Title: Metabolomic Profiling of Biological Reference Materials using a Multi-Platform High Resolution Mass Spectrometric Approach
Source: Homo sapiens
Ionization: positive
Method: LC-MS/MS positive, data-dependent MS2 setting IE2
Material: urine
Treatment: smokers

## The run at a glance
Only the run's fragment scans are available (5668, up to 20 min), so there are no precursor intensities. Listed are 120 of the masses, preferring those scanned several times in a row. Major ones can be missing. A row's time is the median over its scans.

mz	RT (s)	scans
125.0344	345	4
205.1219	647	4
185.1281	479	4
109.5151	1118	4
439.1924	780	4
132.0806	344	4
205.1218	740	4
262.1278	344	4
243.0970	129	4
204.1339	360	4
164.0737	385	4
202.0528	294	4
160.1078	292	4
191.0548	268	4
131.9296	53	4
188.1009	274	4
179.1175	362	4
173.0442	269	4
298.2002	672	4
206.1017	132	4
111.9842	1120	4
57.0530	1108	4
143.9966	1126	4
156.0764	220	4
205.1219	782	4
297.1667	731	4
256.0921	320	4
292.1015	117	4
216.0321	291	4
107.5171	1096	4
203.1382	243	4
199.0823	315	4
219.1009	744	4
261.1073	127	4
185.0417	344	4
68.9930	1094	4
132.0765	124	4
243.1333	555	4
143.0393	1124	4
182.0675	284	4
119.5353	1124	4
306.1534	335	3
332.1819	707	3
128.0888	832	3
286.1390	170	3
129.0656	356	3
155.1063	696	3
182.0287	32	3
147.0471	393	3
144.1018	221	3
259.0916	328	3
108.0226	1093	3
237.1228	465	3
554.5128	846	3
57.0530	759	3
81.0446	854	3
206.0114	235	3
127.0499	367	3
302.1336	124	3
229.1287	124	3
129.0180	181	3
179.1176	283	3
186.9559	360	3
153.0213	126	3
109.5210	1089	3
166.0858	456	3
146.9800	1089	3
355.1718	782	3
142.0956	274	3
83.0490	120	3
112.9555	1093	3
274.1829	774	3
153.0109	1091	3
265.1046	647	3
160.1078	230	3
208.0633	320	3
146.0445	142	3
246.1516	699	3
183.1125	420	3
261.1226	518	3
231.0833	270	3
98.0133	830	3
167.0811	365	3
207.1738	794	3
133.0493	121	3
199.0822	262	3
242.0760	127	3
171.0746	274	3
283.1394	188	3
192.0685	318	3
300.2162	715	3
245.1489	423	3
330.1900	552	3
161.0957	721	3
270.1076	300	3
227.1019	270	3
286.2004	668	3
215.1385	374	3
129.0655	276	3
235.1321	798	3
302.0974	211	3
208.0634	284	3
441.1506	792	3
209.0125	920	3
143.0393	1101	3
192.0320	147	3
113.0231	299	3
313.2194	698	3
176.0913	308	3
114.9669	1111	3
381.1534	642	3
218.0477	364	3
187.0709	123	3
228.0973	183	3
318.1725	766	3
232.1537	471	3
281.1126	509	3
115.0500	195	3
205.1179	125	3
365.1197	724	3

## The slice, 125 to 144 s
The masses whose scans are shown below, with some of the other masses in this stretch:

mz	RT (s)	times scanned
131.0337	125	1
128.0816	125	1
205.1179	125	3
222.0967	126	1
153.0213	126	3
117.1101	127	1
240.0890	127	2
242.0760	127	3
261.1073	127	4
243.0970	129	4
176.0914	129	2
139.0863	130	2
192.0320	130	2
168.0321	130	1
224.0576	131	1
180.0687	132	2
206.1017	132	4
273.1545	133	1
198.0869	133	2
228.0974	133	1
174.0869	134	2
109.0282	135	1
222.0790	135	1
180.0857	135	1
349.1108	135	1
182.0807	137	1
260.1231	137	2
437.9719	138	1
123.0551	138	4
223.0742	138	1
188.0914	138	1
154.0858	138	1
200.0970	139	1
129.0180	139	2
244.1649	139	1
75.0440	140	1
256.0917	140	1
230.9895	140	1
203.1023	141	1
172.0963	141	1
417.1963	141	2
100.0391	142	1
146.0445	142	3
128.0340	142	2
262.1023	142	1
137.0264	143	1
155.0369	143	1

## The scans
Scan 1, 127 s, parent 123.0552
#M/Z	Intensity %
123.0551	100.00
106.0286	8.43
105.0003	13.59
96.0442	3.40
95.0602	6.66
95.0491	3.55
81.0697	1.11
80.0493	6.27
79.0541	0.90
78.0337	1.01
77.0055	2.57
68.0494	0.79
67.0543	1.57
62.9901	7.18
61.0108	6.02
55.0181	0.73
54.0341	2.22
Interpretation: C6H7N2O+; most likely C6H6N2O as [M+H]+. No structure assigned.

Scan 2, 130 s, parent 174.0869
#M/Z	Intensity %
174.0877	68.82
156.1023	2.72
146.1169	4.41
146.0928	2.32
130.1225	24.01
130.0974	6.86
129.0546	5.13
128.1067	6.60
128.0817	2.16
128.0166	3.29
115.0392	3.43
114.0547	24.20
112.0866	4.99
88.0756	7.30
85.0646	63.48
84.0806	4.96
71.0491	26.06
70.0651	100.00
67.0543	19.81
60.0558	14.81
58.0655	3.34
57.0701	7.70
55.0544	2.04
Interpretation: C6H12N3O3+; most likely C6H11N3O3 as [M+H]+. No structure assigned. Confidence 0.87.
Annotated peaks:
- 57.0701 C4H9+ (C2H3N3O3 lost)
- 67.0543 C5H7+ (CH5N3O3 lost)
- 70.0651 C4H8N+ (C2H4N2O3 lost)
- 71.0491 C4H7O+ (C2H5N3O2 lost)
- 84.0806 C5H10N+ (CH2N2O3 lost)
- 85.0646 C5H9O+ (CH3N3O2 lost)
- 88.0756 C4H10NO+ (C2H2N2O2 lost)
- 112.0866 C5H10N3+ (CH2O3 lost)
- 114.0547 C5H8NO2+ (CH4N2O lost)
- 130.0974 C5H12N3O+ (CO2 lost)
- 174.0877 C6H12N3O3+ (precursor)
Ranked candidates for C6H11N3O3 [M+H]+:
- 2-oxoarginine, N=C(N)NCCCC(=O)C(=O)O, p=0.38
- 5-(hydrazinylmethylideneamino)-2-oxopentanoic acid, NN=CNCCCC(=O)C(=O)O, p=0.06
- something else, p=0.56

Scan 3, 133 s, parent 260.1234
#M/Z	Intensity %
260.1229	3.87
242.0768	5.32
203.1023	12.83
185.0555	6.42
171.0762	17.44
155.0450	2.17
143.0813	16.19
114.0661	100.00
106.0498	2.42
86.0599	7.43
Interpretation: C10H18N3O5+; most likely C10H17N3O5 as [M+H]+. No structure assigned. Confidence 0.74.
Annotated peaks:
- 86.0599 C4H8NO+ (C6H10N2O4 lost)
- 114.0661 C4H8N3O+ (C6H10O4 lost)
- 143.0813 C6H11N2O2+ (C4H7NO3 lost)
- 171.0762 C7H11N2O3+ (C3H7NO2 lost)
- 185.0555 C7H9N2O4+ (C3H9NO lost)
- 203.1023 C8H15N2O4+ (C2H3NO lost)
- 260.1229 C10H18N3O5+ (precursor)

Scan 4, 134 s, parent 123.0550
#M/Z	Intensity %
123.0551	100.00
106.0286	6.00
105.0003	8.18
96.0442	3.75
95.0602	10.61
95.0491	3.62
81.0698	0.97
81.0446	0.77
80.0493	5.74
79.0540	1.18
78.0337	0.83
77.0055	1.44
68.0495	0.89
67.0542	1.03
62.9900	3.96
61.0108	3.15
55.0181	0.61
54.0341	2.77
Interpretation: C6H7N2O+; most likely C6H6N2O as [M+H]+. No structure assigned. Confidence 0.89.
Annotated peaks:
- 54.0341 C3H4N+ (C3H3NO lost)
- 55.0181 C3H3O+ (C3H4N2 lost)
- 67.0542 C5H7+ (CN2O lost)
- 68.0495 C4H6N+ (C2HNO lost)
- 78.0337 C5H4N+ (CH3NO lost)
- 80.0493 C5H6N+ (HNCO lost)
- 81.0446 C4H5N2+ (C2H2O lost)
- 95.0602 C5H7N2+ (CO lost)
- 96.0442 C5H6NO+ (HCN lost)
- 106.0286 C6H4NO+ (NH3 lost)
- 123.0551 C6H7N2O+ (precursor)
Ranked candidates for C6H6N2O [M+H]+:
- 2-amino-4-iminocyclohexa-2,5-dien-1-one, N=C1C=CC(=O)C(N)=C1, p=0.10
- 3-amino-6-iminocyclohexa-2,4-dien-1-one, N=C1C=CC(N)=CC1=O, p=0.04
- Isonicotinamide, NC(=O)c1ccncc1, p=0.03
- something else, p=0.83

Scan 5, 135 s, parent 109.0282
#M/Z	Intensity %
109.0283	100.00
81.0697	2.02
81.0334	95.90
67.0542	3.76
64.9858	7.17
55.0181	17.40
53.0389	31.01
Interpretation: The ion is C6H5O2+. Confidence 1.00.
Annotated peaks:
- 53.0389 C4H5+ (C2O2 lost)
- 55.0181 C3H3O+ (C3H2O lost)
- 81.0334 C5H5O+ (CO lost)
- 109.0283 C6H5O2+ (precursor)

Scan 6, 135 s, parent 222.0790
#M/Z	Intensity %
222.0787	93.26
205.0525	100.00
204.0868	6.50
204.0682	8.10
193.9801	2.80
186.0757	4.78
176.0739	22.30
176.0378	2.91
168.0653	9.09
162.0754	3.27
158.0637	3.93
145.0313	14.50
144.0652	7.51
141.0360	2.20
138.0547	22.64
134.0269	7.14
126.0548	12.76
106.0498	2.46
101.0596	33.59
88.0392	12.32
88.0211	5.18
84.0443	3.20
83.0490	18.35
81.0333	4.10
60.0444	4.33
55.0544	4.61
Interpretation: The ion is C8H16NO4S+. Confidence 0.99. Class: Carboxylic acids and derivatives.
Annotated peaks:
- 55.0544 C4H7+ (C4H9NO4S lost)
- 60.0444 C2H6NO+ (C6H10O3S lost)
- 81.0333 C5H5O+
- 83.0490 C5H7O+ (C3H9NO3S lost)
- 88.0211 C3H6NS+ (C5H10O4 lost)
- 88.0392 C3H6NO2+ (C5H10O2S lost)
- 101.0596 C5H9O2+ (C3H7NO2S lost)
- 126.0548 C6H8NO2+
- 134.0269 C4H8NO2S+ (C4H8O2 lost)
- 138.0547 C7H8NO2+
- 144.0652 C6H10NO3+ (C2H6OS lost)
- 145.0313 C6H9O2S+ (C2H7NO2 lost)
- 168.0653 C8H10NO3+
- 176.0739 C7H14NO2S+ (CH2O2 lost)
- 186.0757 C8H12NO4+
- 204.0682 C8H14NO3S+ (H2O lost)
- 205.0525 C8H13O4S+ (NH3 lost)
- 222.0787 C8H16NO4S+ (precursor)

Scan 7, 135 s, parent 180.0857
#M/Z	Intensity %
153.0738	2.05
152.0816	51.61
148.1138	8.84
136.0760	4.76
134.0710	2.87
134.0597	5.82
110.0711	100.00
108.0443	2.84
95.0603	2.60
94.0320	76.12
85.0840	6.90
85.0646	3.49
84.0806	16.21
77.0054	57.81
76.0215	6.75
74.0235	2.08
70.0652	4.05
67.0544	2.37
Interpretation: Ion formula probably C6H14NO5+. This scan alone may not settle the call. Some main peaks are unassigned, so the spectrum may be mixed.

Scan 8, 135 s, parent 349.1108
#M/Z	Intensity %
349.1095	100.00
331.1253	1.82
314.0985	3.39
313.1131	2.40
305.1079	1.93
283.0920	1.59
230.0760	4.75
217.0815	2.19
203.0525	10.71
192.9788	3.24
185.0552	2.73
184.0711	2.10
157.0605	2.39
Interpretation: Losses from the precursor: C6H10O4 to 203.0525. Low-mass fragments fit 157.0605 C6H9N2O3+. No formula scored well. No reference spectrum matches.

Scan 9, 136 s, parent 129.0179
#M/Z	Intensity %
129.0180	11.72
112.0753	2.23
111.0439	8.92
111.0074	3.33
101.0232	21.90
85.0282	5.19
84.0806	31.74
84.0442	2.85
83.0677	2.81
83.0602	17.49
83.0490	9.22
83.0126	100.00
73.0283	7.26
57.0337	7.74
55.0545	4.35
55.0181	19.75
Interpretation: Losses from the precursor: CO to 101.0232, CH2O2 to 83.0126, C2H2O3 to 55.0181. Low-mass fragments fit 101.0232 C4H5O3+, 85.0282 C4H5O2+, 83.0126 C4H3O2+, 73.0283 C3H5O2+, 57.0337 C3H5O+, 55.0181 C3H3O+. No formula scored well. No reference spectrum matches.

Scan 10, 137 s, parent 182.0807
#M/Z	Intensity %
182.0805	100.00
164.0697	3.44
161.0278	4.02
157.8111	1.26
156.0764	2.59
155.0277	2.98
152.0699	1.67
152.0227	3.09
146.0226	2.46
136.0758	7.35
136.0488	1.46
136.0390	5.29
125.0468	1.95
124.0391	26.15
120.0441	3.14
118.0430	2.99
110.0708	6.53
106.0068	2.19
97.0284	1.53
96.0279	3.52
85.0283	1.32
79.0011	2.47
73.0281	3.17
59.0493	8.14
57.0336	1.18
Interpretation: C9H12NO3+; most likely C9H11NO3 as [M+H]+. No structure assigned. Confidence 0.88.
Annotated peaks:
- 57.0336 C3H5O+ (C6H7NO2 lost)
- 59.0493 C3H7O+ (C6H5NO2 lost)
- 73.0281 C3H5O2+ (C6H7NO lost)
- 85.0283 C4H5O2+ (C5H7NO lost)
- 120.0441 C7H6NO+ (C2H6O2 lost)
- 124.0391 C6H6NO2+ (C3H6O lost)
- 136.0390 C7H6NO2+ (C2H6O lost)
- 136.0758 C8H10NO+ (CH2O2 lost)
- 152.0699 C8H10NO2+ (CH2O lost)
- 164.0697 C9H10NO2+ (H2O lost)
- 182.0805 C9H12NO3+ (precursor)

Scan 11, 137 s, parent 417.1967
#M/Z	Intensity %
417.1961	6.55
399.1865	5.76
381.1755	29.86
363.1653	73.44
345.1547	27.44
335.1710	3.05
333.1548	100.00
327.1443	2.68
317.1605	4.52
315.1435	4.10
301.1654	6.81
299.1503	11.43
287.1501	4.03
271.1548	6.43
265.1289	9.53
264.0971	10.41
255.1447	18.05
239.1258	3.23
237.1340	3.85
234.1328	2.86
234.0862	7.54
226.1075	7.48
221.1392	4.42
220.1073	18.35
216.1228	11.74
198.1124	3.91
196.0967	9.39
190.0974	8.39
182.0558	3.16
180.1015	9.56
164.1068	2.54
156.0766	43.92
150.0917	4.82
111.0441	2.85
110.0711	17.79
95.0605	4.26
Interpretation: C17H29N4O8+; most likely C17H28N4O8 as [M+H]+. No structure assigned. Confidence 0.96.
Annotated peaks:
- 95.0605 C5H7N2+
- 110.0711 C5H8N3+
- 150.0917 C9H12NO+
- 156.0766 C6H10N3O2+
- 180.1015 C10H14NO2+
- 190.0974 C10H12N3O+
- 196.0967 C10H14NO3+
- 216.1228 C10H18NO4+
- 220.1073 C11H14N3O2+ (C6H15NO6 lost)
- 221.1392 C11H17N4O+ (C6H12O7 lost)
- 226.1075 C11H16NO4+ (C6H13N3O4 lost)
- 255.1447 C11H19N4O3+ (C6H10O5 lost)
- 265.1289 C12H17N4O3+ (C5H12O5 lost)
- 271.1548 C15H19N4O+
- 287.1501 C15H19N4O2+
- 299.1503 C16H19N4O2+
- 301.1654 C16H21N4O2+
- 317.1605 C16H21N4O3+
- 363.1653 C17H23N4O5+ (3 H2O lost)
- 381.1755 C17H25N4O6+ (2 H2O lost)
- 399.1865 C17H27N4O7+ (H2O lost)
- 417.1961 C17H29N4O8+ (precursor)
Ranked candidates for C17H28N4O8 [M+H]+:
- CC(C)C(NCC(=O)C(O)C(O)C(O)CO)C(=O)NC(Cc1cnc[nH]1)C(=O)O (in silico), p=0.09
- CC(C)C(NCC1(O)OCC(O)C(O)C1O)C(=O)NC(Cc1cnc[nH]1)C(=O)O, p=0.08
- CC(C)C(NCC1(O)OC(CO)C(O)C1O)C(=O)NC(Cc1cnc[nH]1)C(=O)O, p=0.06
- something else, p=0.77

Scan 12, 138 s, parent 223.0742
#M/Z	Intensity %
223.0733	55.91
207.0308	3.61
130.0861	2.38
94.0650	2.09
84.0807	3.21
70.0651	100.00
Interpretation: C7H15N2O4S+; most likely C7H14N2O4S as [M+H]+. No structure assigned. Confidence 0.92.
Annotated peaks:
- 70.0651 C4H8N+ (C3H7NO4S lost)
- 223.0733 C7H15N2O4S+ (precursor)
Ranked candidates for C7H14N2O4S [M+H]+:
- 2-(pyrrolidine-2-carbonylamino)ethanesulfonic acid, O=C(NCCS(=O)(=O)O)C1CCCN1, p=0.44
- something else, p=0.56

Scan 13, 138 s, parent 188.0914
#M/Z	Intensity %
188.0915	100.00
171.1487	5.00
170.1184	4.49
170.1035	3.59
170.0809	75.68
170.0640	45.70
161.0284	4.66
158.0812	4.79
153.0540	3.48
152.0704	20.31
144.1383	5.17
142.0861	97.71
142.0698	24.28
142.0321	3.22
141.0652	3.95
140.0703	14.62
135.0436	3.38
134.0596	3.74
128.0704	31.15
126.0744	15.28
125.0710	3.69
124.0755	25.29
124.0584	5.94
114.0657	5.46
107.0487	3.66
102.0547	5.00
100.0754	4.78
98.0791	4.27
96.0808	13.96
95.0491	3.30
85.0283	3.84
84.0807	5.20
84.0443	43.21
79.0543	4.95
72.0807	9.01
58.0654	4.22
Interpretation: C8H14NO4+; most likely C8H13NO4 as [M+H]+. No structure assigned. Confidence 0.84.
Annotated peaks:
- 58.0654 C3H8N+ (C5H6O4 lost)
- 72.0807 C4H10N+ (C4H4O4 lost)
- 79.0543 C6H7+ (C2H7NO4 lost)
- 84.0443 C4H6NO+ (C4H8O3 lost)
- 84.0807 C5H10N+ (C3H4O4 lost)
- 96.0808 C6H10N+ (C2H4O4 lost)
- 100.0754 C5H10NO+ (C3H4O3 lost)
- 102.0547 C4H8NO2+ (C4H6O2 lost)
- 124.0755 C7H10NO+ (CH2O2 + H2O lost)
- 128.0704 C6H10NO2+ (C2H4O2 lost)
- 140.0703 C7H10NO2+ (CH4O2 lost)
- 142.0861 C7H12NO2+ (CH2O2 lost)
- 152.0704 C8H10NO2+ (2 H2O lost)
- 158.0812 C7H12NO3+ (CH2O lost)
- 170.0809 C8H12NO3+ (H2O lost)
- 188.0915 C8H14NO4+ (precursor)

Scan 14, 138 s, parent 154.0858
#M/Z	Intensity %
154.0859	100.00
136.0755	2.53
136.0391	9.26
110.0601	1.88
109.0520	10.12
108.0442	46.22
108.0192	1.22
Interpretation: C8H12NO2+; most likely C8H11NO2 as [M+H]+. No structure assigned. Confidence 0.96.
Annotated peaks:
- 108.0442 C6H6NO+ (C2H6O lost)
- 109.0520 C6H7NO+•
- 110.0601 C6H8NO+ (C2H4O lost)
- 136.0755 C8H10NO+ (H2O lost)
- 154.0859 C8H12NO2+ (precursor)

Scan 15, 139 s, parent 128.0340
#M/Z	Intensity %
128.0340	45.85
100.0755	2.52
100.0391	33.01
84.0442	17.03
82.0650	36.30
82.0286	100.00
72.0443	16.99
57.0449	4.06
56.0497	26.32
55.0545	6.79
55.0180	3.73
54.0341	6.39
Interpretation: The ion is C5H6NO3+. Confidence 0.99.
Annotated peaks:
- 54.0341 C3H4N+ (C2H2O3 lost)
- 56.0497 C3H6N+ (C2O3 lost)
- 72.0443 C3H6NO+ (C2O2 lost)
- 82.0286 C4H4NO+ (CH2O2 lost)
- 84.0442 C4H6NO+ (CO2 lost)
- 100.0391 C4H6NO2+ (CO lost)
- 128.0340 C5H6NO3+ (precursor)

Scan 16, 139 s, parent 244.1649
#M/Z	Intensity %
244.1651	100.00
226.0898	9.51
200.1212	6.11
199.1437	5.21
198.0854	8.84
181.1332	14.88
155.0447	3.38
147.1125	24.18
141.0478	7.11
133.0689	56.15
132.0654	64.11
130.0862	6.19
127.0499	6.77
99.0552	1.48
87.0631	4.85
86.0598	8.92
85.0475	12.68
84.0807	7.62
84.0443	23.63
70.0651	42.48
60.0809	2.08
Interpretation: C11H22N3O3+; most likely C11H21N3O3 as [M+H]+. No structure assigned. Confidence 0.98.
Annotated peaks:
- 70.0651 C4H8N+ (C7H14N2O3 lost)
- 84.0443 C4H6NO+ (C7H16N2O2 lost)
- 84.0807 C5H10N+ (C6H12N2O3 lost)
- 86.0598 C4H8NO+ (C7H14N2O2 lost)
- 127.0499 C5H7N2O2+ (C6H15NO lost)
- 130.0862 C6H12NO2+ (C5H10N2O lost)
- 132.0654 C5H10NO3+ (C6H12N2 lost)
- 147.1125 C6H15N2O2+ (C5H7NO lost)
- 181.1332 C10H17N2O+ (CH5NO2 lost)
- 199.1437 C10H19N2O2+ (CH3NO lost)
- 244.1651 C11H22N3O3+ (precursor)
Ranked candidates for C11H21N3O3 [M+H]+:
- N6-Prolyl-Lysine, NC(CCCCNC(=O)C1CCCN1)C(=O)O, p=0.49
- prolyllysine, NCCCCC(NC(=O)C1CCCN1)C(=O)O, p=0.07
- something else, p=0.44

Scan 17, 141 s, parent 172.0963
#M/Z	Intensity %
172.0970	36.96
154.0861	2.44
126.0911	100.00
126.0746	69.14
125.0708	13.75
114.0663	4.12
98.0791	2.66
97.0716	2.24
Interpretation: C8H14NO3+; most likely C8H13NO3 as [M+H]+. No structure assigned. Confidence 0.97.
Annotated peaks:
- 126.0911 C7H12NO+ (CH2O2 lost)
- 172.0970 C8H14NO3+ (precursor)

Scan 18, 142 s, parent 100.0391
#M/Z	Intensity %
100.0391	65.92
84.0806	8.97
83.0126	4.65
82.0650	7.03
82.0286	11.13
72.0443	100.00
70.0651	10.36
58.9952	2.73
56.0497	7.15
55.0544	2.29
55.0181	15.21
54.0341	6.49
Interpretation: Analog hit: 5-aminolevulinic acid | NCC(=O)CCC(=O)O | [M+H-H2O]+ | delta -14.0157 | -CH2. That gives C4H6NO2+. Treat the relationship as a lead only.
Annotated peaks:
- 54.0341 C3H4N+ (CH2O2 lost)
- 55.0181 C3H3O+ (CH3NO lost)
- 56.0497 C3H6N+ (CO2 lost)
- 72.0443 C3H6NO+ (CO lost)
- 82.0286 C4H4NO+ (H2O lost)
- 83.0126 C4H3O2+ (NH3 lost)
- 100.0391 C4H6NO2+ (precursor)

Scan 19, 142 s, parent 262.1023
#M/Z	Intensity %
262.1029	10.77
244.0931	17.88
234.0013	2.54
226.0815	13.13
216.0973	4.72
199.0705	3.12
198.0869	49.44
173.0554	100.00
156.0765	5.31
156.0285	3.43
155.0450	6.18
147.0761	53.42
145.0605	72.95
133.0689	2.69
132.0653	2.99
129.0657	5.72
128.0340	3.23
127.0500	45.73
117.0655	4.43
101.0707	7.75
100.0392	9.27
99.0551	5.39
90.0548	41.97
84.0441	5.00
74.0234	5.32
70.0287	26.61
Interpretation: C9H16N3O6+; most likely C9H15N3O6 as [M+H]+. No structure assigned. Confidence 0.99.
Annotated peaks:
- 70.0287 C3H4NO+ (C6H12N2O5 lost)
- 74.0234 C2H4NO2+ (C7H12N2O4 lost)
- 84.0441 C4H6NO+ (C5H10N2O5 lost)
- 90.0548 C3H8NO2+ (C6H8N2O4 lost)
- 99.0551 C4H7N2O+ (C5H9NO5 lost)
- 100.0392 C4H6NO2+ (C5H10N2O4 lost)
- 101.0707 C4H9N2O+ (C5H7NO5 lost)
- 117.0655 C4H9N2O2+ (C5H7NO4 lost)
- 127.0500 C5H7N2O2+ (C4H9NO4 lost)
- 129.0657 C5H9N2O2+ (C4H7NO4 lost)
- 145.0605 C5H9N2O3+ (C4H7NO3 lost)
- 147.0761 C5H11N2O3+ (C4H5NO3 lost)
- 155.0450 C6H7N2O3+ (C3H9NO3 lost)
- 156.0765 C6H10N3O2+ (C3H6O4 lost)
- 173.0554 C6H9N2O4+ (C3H7NO2 lost)
- 198.0869 C8H12N3O3+ (CH2O2 + H2O lost)
- 216.0973 C8H14N3O4+ (CH2O2 lost)
- 226.0815 C9H12N3O4+ (2 H2O lost)
- 244.0931 C9H14N3O5+ (H2O lost)
- 262.1029 C9H16N3O6+ (precursor)
Ranked candidates for C9H15N3O6 [M+H]+:
- CC(NC(=O)CNC(=O)CC(N)C(=O)O)C(=O)O (in silico), p=0.07
- Asp-Gly-Ala, CC(NC(=O)CNC(=O)C(N)CC(=O)O)C(=O)O, p=0.05
- something else, p=0.88

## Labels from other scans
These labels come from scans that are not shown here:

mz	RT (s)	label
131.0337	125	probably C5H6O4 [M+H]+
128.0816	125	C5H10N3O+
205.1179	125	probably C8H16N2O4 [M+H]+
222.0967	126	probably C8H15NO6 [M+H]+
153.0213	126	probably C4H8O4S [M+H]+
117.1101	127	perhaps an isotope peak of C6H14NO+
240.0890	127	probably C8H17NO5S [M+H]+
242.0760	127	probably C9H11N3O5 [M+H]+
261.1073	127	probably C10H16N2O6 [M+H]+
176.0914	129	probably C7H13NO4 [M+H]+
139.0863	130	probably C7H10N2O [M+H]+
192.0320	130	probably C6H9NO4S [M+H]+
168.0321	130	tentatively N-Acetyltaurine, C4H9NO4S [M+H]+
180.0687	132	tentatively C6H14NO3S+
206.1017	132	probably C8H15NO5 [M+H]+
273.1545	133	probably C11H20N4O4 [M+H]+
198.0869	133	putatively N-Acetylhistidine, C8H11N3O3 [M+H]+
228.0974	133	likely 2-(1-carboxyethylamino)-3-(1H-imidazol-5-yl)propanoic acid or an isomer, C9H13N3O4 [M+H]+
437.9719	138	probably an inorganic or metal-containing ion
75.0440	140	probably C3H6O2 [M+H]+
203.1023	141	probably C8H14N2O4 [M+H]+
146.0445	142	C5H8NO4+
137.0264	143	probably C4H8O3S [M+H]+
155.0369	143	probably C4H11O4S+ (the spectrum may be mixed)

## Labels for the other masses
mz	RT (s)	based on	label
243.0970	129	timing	probably [M+H-H2O]+ of the molecule that gives 261.1073 (C10H16N2O6)
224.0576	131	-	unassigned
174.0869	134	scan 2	probably C6H11N3O3 [M+H]+
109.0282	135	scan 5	C6H5O2+
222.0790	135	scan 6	C8H16NO4S+
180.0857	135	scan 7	tentatively C6H14NO5+ (the spectrum may be mixed)
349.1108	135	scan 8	unassigned
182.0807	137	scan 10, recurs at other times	probably C9H11NO3 [M+H]+ (perhaps background, or a peak's tail)
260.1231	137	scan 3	probably C10H17N3O5 [M+H]+
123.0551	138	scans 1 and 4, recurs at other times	probably C6H6N2O [M+H]+ (perhaps background, or a peak's tail)
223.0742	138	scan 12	probably C7H14N2O4S [M+H]+
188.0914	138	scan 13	probably C8H13NO4 [M+H]+
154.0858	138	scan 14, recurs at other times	probably C8H11NO2 [M+H]+ (perhaps background, or a peak's tail)
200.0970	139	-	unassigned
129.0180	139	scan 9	unassigned
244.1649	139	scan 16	probably C11H21N3O3 [M+H]+
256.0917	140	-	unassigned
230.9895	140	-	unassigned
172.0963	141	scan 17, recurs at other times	probably C8H13NO3 [M+H]+ (perhaps background, or a peak's tail)
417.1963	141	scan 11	probably C17H28N4O8 [M+H]+
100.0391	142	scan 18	C4H6NO2+
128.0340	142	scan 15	C5H6NO3+
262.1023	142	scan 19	probably C9H15N3O6 [M+H]+

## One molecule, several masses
- At 127 s, 2 masses probably come from one molecule, C10H16N2O6: 261.1073 [M+H]+ and 243.0970 [M+H-H2O]+.